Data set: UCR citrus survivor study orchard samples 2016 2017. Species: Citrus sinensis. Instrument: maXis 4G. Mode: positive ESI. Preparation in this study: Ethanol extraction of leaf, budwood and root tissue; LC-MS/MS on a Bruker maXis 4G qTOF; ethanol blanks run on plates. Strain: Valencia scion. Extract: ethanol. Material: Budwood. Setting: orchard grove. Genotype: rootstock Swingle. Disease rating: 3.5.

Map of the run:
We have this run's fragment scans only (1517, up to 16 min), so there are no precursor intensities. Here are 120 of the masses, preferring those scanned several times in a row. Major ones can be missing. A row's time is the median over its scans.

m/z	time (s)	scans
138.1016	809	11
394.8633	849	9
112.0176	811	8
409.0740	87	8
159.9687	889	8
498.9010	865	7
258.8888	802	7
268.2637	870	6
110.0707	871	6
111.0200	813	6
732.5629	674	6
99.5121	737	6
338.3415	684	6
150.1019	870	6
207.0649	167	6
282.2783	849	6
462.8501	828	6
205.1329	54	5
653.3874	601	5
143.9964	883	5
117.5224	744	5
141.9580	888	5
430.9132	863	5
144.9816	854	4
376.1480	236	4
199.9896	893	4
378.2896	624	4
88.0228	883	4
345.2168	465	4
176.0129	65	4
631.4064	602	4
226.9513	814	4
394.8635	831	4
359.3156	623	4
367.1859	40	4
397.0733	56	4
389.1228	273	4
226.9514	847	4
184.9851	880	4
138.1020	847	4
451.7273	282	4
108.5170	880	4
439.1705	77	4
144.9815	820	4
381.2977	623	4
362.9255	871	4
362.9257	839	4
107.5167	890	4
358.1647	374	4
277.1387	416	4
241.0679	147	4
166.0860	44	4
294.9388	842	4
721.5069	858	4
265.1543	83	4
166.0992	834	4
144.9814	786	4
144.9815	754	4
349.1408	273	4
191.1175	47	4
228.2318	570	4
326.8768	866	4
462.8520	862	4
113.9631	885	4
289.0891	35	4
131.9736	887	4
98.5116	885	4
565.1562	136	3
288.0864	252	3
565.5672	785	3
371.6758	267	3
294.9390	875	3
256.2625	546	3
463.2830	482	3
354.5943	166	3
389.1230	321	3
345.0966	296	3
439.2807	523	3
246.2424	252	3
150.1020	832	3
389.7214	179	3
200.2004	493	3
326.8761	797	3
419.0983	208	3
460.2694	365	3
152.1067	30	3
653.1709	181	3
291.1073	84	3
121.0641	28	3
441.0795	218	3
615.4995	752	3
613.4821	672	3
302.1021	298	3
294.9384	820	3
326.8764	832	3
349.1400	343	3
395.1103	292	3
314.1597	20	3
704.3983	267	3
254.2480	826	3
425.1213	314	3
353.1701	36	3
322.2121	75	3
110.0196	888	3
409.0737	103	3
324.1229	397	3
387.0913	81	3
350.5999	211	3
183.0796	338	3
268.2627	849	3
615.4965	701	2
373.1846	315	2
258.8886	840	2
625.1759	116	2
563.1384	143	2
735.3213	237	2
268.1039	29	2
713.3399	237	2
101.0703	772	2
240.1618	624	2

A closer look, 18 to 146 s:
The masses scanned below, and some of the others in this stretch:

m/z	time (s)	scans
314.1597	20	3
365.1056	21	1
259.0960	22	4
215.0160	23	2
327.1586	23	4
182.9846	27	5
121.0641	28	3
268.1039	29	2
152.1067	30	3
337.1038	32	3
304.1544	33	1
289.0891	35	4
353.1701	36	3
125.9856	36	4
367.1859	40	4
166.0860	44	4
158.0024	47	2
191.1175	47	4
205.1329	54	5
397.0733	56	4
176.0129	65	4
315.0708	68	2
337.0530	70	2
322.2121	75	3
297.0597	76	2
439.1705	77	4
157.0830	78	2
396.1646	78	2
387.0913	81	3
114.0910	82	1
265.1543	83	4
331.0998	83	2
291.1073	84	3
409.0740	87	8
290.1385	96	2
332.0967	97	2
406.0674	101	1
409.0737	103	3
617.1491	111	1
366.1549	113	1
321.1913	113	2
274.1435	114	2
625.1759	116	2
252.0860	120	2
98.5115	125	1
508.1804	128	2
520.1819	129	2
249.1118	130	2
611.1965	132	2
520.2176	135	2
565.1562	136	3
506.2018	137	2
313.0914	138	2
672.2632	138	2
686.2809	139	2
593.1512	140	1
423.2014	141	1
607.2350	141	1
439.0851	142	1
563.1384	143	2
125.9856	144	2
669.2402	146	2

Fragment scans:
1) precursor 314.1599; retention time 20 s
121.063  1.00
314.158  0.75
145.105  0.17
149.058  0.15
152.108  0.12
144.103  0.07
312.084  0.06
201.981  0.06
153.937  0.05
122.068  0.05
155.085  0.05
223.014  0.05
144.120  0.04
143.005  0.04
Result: Ion formula probably C15H24NO6+. A better scan would help confirm this. Some main peaks are unassigned, so the spectrum may be mixed.

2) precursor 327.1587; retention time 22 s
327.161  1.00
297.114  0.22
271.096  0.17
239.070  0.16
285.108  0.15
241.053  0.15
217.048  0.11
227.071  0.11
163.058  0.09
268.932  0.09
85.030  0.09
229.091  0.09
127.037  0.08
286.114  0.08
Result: Composition C20H23O4+; not identified further.

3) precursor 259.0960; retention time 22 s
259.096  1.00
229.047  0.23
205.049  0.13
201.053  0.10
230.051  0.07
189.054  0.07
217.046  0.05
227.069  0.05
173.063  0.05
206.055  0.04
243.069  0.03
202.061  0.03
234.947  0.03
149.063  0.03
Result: Composition C15H15O4+; not identified further. A better scan would help confirm this.

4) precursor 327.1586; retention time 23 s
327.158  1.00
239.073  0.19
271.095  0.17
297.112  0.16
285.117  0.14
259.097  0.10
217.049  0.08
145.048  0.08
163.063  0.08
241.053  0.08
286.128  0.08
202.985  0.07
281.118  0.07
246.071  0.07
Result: C20H23O4+; most likely C20H22O4 as [M+H]+. No structure assigned.

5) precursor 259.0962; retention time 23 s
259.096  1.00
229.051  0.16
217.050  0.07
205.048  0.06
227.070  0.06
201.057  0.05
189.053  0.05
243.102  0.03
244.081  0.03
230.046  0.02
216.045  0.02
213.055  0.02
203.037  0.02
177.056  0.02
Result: C15H15O4+; most likely C15H14O4 as [M+H]+. No structure assigned.
Peak assignments: 205.048 C11H9O4+ loss of C4H6; 213.055 C13H9O3+ loss of C2H6O; 217.050 C12H9O4+ loss of C3H6; 227.070 C14H11O3+ loss of CH4O; 229.051 C13H9O4+ loss of C2H6; 259.096 C15H15O4+ precursor
Possible structures for C15H14O4 [M+H]+ (probability): Xanthoxyletin, COc1c2c(cc3oc(=O)ccc13)OC(C)(C)C=C2 (0.24); 5-Methoxyseselin, COc1cc2c(c3oc(=O)ccc13)C=CC(C)(C)O2 (0.07); something else (0.69)

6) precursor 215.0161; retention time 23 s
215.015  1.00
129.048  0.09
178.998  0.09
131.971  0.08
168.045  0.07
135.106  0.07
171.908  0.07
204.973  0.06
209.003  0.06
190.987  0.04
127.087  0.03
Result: Composition C6H8NaO7+; not identified further. Another ion of the same compound would help confirm this.

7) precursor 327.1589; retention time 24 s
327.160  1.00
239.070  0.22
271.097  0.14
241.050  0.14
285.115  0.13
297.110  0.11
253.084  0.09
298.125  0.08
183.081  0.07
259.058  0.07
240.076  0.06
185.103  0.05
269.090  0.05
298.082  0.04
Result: Composition C20H23O4+; not identified further.

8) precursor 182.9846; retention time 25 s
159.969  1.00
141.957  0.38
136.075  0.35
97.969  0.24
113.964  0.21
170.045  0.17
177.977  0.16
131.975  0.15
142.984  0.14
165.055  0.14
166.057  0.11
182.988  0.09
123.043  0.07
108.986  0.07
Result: Reads as inorganic or metal-containing ion.

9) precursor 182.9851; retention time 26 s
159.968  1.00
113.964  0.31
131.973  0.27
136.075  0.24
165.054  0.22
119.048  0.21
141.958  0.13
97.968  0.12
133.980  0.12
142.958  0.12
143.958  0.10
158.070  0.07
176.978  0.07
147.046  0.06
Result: Reads as inorganic or metal-containing ion. A better scan would help confirm this.

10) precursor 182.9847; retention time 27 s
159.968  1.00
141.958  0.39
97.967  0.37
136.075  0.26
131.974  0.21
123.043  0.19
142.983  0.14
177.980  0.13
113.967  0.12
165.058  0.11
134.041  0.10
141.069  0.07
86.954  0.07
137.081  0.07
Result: Reads as inorganic or metal-containing ion.

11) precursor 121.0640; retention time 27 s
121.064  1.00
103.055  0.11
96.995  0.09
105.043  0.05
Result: Composition C8H9O+; not identified further. A better scan would help confirm this.

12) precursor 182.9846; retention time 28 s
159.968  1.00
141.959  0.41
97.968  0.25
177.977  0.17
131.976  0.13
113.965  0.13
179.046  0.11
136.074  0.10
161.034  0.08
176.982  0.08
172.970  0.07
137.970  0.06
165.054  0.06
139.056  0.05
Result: Reads as inorganic or metal-containing ion.

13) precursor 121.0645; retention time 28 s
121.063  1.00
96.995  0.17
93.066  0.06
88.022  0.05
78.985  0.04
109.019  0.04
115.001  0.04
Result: Composition C8H9O+; not identified further. A better scan would help confirm this.

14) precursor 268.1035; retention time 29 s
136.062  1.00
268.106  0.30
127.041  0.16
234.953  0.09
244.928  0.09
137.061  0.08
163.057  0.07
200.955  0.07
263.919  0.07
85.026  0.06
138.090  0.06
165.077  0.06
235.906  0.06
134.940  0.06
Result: Ion formula probably C10H14N5O4+. Class: Purine nucleosides.
Peak assignments: 136.062 C5H6N5+ loss of C5H8O4; 165.077 C7H9N4O+ loss of C3H5NO3; 268.106 C10H14N5O4+ precursor
Possible structures for C10H13N5O4 [M+H]+ (probability): Adenosine, Nc1ncnc2c1ncn2C1OC(CO)C(O)C1O (0.19); something else (0.81)

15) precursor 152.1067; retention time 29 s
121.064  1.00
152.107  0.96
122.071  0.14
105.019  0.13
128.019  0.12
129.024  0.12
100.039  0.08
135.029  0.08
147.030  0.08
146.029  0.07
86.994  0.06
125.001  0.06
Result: Composition C9H14NO+; not identified further. A better scan would help confirm this.
Peak assignments: 121.064 C8H9O+ loss of CH5N; 152.107 C9H14NO+ precursor

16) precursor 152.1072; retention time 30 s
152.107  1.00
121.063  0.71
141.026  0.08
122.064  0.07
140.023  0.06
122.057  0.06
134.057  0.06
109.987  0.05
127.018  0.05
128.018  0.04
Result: Composition C9H14NO+; not identified further. A better scan would help confirm this.
Peak assignments: 121.063 C8H9O+ loss of CH5N; 152.107 C9H14NO+ precursor

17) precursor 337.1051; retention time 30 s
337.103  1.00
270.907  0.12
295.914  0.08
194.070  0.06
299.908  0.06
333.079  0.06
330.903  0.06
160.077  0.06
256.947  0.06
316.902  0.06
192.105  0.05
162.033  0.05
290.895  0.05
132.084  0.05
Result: Ion formula probably C18H18NaO5+. Another ion of the same compound would help confirm this.

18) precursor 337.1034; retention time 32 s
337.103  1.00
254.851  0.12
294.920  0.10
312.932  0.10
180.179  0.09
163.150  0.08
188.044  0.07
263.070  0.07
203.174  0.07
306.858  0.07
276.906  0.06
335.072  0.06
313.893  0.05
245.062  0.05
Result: Ion formula probably C18H18NaO5+. Another ion of the same compound would help confirm this.

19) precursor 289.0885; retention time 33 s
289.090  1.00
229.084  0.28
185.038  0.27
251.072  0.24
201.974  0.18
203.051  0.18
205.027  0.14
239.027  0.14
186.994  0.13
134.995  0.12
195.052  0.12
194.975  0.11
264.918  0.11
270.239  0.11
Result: Composition C10H18NaO8+; not identified further. A better scan would help confirm this.

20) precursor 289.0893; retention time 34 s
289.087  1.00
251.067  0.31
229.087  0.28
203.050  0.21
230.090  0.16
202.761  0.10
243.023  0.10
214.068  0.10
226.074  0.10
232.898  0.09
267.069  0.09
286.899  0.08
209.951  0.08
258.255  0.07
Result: Composition C10H18NaO8+; not identified further. A better scan would help confirm this. Some main peaks are unassigned, so the spectrum may be mixed.

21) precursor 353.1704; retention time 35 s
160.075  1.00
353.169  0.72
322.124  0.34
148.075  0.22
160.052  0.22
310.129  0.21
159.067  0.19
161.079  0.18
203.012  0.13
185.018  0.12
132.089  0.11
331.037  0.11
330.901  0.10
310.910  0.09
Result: Tentatively CNCCc1c[nH]c2ccc(OC3OC(CO)C(O)C(O)C3O)cc12 or a related isomer (C17H24N2O6, [M+H]+). A better scan would help confirm this.
Peak assignments: 148.075 C9H10NO+; 160.075 C10H10NO+ loss of C7H15NO5; 185.018 C6H5N2O5+ loss of C11H20O; 310.129 C15H20NO6+ loss of C2H5N; 353.169 C17H25N2O6+ precursor

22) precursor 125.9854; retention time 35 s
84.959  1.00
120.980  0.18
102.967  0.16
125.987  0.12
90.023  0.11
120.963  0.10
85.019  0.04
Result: Probably not a sample metabolite as such: calcium adduct ion, CaC3H4NO2+.

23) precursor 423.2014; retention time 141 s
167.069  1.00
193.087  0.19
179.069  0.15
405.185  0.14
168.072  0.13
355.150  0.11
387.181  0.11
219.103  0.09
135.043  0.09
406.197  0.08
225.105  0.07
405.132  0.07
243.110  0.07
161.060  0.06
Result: C22H31O8+; most likely C22H30O8 as [M+H]+. No structure assigned.
Peak assignments: 135.043 C8H7O2+; 161.060 C10H9O2+; 167.069 C9H11O3+; 179.069 C10H11O3+; 193.087 C11H13O3+; 219.103 C13H15O3+; 355.150 C21H23O5+; 387.181 C22H27O6+ loss of 2 H2O
Possible structures for C22H30O8 [M+H]+ (probability): 5,5'-Dimethoxysecoisolariciresinol, COc1cc(CC(CO)C(CO)Cc2cc(OC)c(O)c(OC)c2)cc(OC)c1O (0.38); something else (0.62)

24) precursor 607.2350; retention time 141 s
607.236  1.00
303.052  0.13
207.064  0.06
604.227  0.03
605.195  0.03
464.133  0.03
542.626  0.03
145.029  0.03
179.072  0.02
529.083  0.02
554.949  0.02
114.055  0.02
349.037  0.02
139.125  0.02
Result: Ion formula probably C28H40NaO13+. A better scan would help confirm this.
Peak assignments: 145.029 C9H5O2+; 303.052 C15H11O7+; 607.236 C28H40NaO13+ precursor

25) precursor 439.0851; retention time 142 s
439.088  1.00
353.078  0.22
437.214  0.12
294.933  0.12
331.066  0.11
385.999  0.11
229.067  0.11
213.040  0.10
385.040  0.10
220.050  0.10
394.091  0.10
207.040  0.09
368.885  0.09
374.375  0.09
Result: Ion formula probably C17H20NaO12+. A better scan would help confirm this.

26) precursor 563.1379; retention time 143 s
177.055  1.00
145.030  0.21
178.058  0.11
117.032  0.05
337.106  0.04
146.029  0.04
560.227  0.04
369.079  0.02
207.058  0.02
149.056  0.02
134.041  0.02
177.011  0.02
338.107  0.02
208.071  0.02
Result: Ion formula probably C26H27O14+.
Peak assignments: 117.032 C8H5O+; 145.030 C9H5O2+; 177.055 C10H9O3+; 337.106 C20H17O5+
Possible structures for C26H26O14 [M+H]+ (probability): COc1cc(C=CC(=O)OC(C(=O)O)C(O)C(OC(=O)C=Cc2ccc(O)c(OC)c2)C(O)C(=O)O)ccc1O (0.26); COc1cc(C=CC(=O)OC(C(=O)O)C(O)C(O)C(OC(=O)C=Cc2ccc(O)c(OC)c2)C(=O)O)ccc1O (in silico) (0.09); something else (0.65)

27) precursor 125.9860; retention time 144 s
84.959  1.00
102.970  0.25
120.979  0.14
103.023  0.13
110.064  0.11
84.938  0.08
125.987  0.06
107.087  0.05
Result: Probably not a sample metabolite as such: calcium adduct ion, CaC3H4NO2+.

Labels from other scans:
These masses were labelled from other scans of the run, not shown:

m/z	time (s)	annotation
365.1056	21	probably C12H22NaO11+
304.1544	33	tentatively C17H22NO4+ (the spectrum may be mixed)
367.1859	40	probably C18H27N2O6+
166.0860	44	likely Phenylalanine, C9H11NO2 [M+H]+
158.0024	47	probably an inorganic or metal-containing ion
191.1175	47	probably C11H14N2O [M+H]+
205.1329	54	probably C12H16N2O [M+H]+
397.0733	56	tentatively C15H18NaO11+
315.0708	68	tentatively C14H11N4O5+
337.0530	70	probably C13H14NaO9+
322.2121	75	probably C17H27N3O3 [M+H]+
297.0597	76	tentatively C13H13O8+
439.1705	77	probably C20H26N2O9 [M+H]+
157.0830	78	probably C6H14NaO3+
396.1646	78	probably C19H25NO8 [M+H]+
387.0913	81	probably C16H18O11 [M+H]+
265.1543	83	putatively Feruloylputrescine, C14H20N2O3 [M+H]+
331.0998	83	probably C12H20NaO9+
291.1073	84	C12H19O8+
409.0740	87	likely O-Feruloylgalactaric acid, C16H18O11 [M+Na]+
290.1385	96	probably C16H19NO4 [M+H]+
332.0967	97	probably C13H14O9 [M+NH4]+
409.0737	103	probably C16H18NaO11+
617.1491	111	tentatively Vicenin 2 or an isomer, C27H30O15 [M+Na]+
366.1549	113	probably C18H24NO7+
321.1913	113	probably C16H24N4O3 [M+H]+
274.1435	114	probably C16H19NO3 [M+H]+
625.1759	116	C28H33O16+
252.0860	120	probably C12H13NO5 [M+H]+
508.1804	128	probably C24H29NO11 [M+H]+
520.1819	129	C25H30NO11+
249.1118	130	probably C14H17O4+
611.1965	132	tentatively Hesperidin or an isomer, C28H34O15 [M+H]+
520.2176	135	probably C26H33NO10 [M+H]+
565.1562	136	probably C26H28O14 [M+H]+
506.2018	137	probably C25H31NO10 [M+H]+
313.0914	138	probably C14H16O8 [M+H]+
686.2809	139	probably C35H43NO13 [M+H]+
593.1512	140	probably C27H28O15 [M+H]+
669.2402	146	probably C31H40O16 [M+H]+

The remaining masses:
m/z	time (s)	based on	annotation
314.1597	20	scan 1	tentatively C15H24NO6+ (the spectrum may be mixed)
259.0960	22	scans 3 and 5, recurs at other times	probably C15H14O4 [M+H]+ (perhaps background, or a peak's tail)
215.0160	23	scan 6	probably C6H8NaO7+
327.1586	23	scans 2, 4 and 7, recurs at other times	probably C20H22O4 [M+H]+ (perhaps background, or a peak's tail)
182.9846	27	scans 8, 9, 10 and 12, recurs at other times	probably an inorganic or metal-containing ion (perhaps background, or a peak's tail)
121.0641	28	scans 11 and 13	probably C8H9O+
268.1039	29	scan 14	tentatively C10H14N5O4+
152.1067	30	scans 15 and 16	probably C9H14NO+
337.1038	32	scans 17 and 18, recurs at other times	tentatively C18H18NaO5+ (perhaps background, or a peak's tail)
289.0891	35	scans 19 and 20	probably C10H18NaO8+
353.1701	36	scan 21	tentatively CNCCc1c[nH]c2ccc(OC3OC(CO)C(O)C(O)C3O)cc12 or an isomer, C17H24N2O6 [M+H]+
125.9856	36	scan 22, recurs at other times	probably a calcium adduct ion (perhaps background, or a peak's tail)
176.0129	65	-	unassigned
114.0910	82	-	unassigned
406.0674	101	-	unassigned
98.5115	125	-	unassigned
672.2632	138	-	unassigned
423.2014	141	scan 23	probably C22H30O8 [M+H]+
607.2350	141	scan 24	tentatively C28H40NaO13+
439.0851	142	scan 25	tentatively C17H20NaO12+
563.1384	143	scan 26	tentatively C26H27O14+
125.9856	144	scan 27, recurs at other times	probably a calcium adduct ion (perhaps background, or a peak's tail)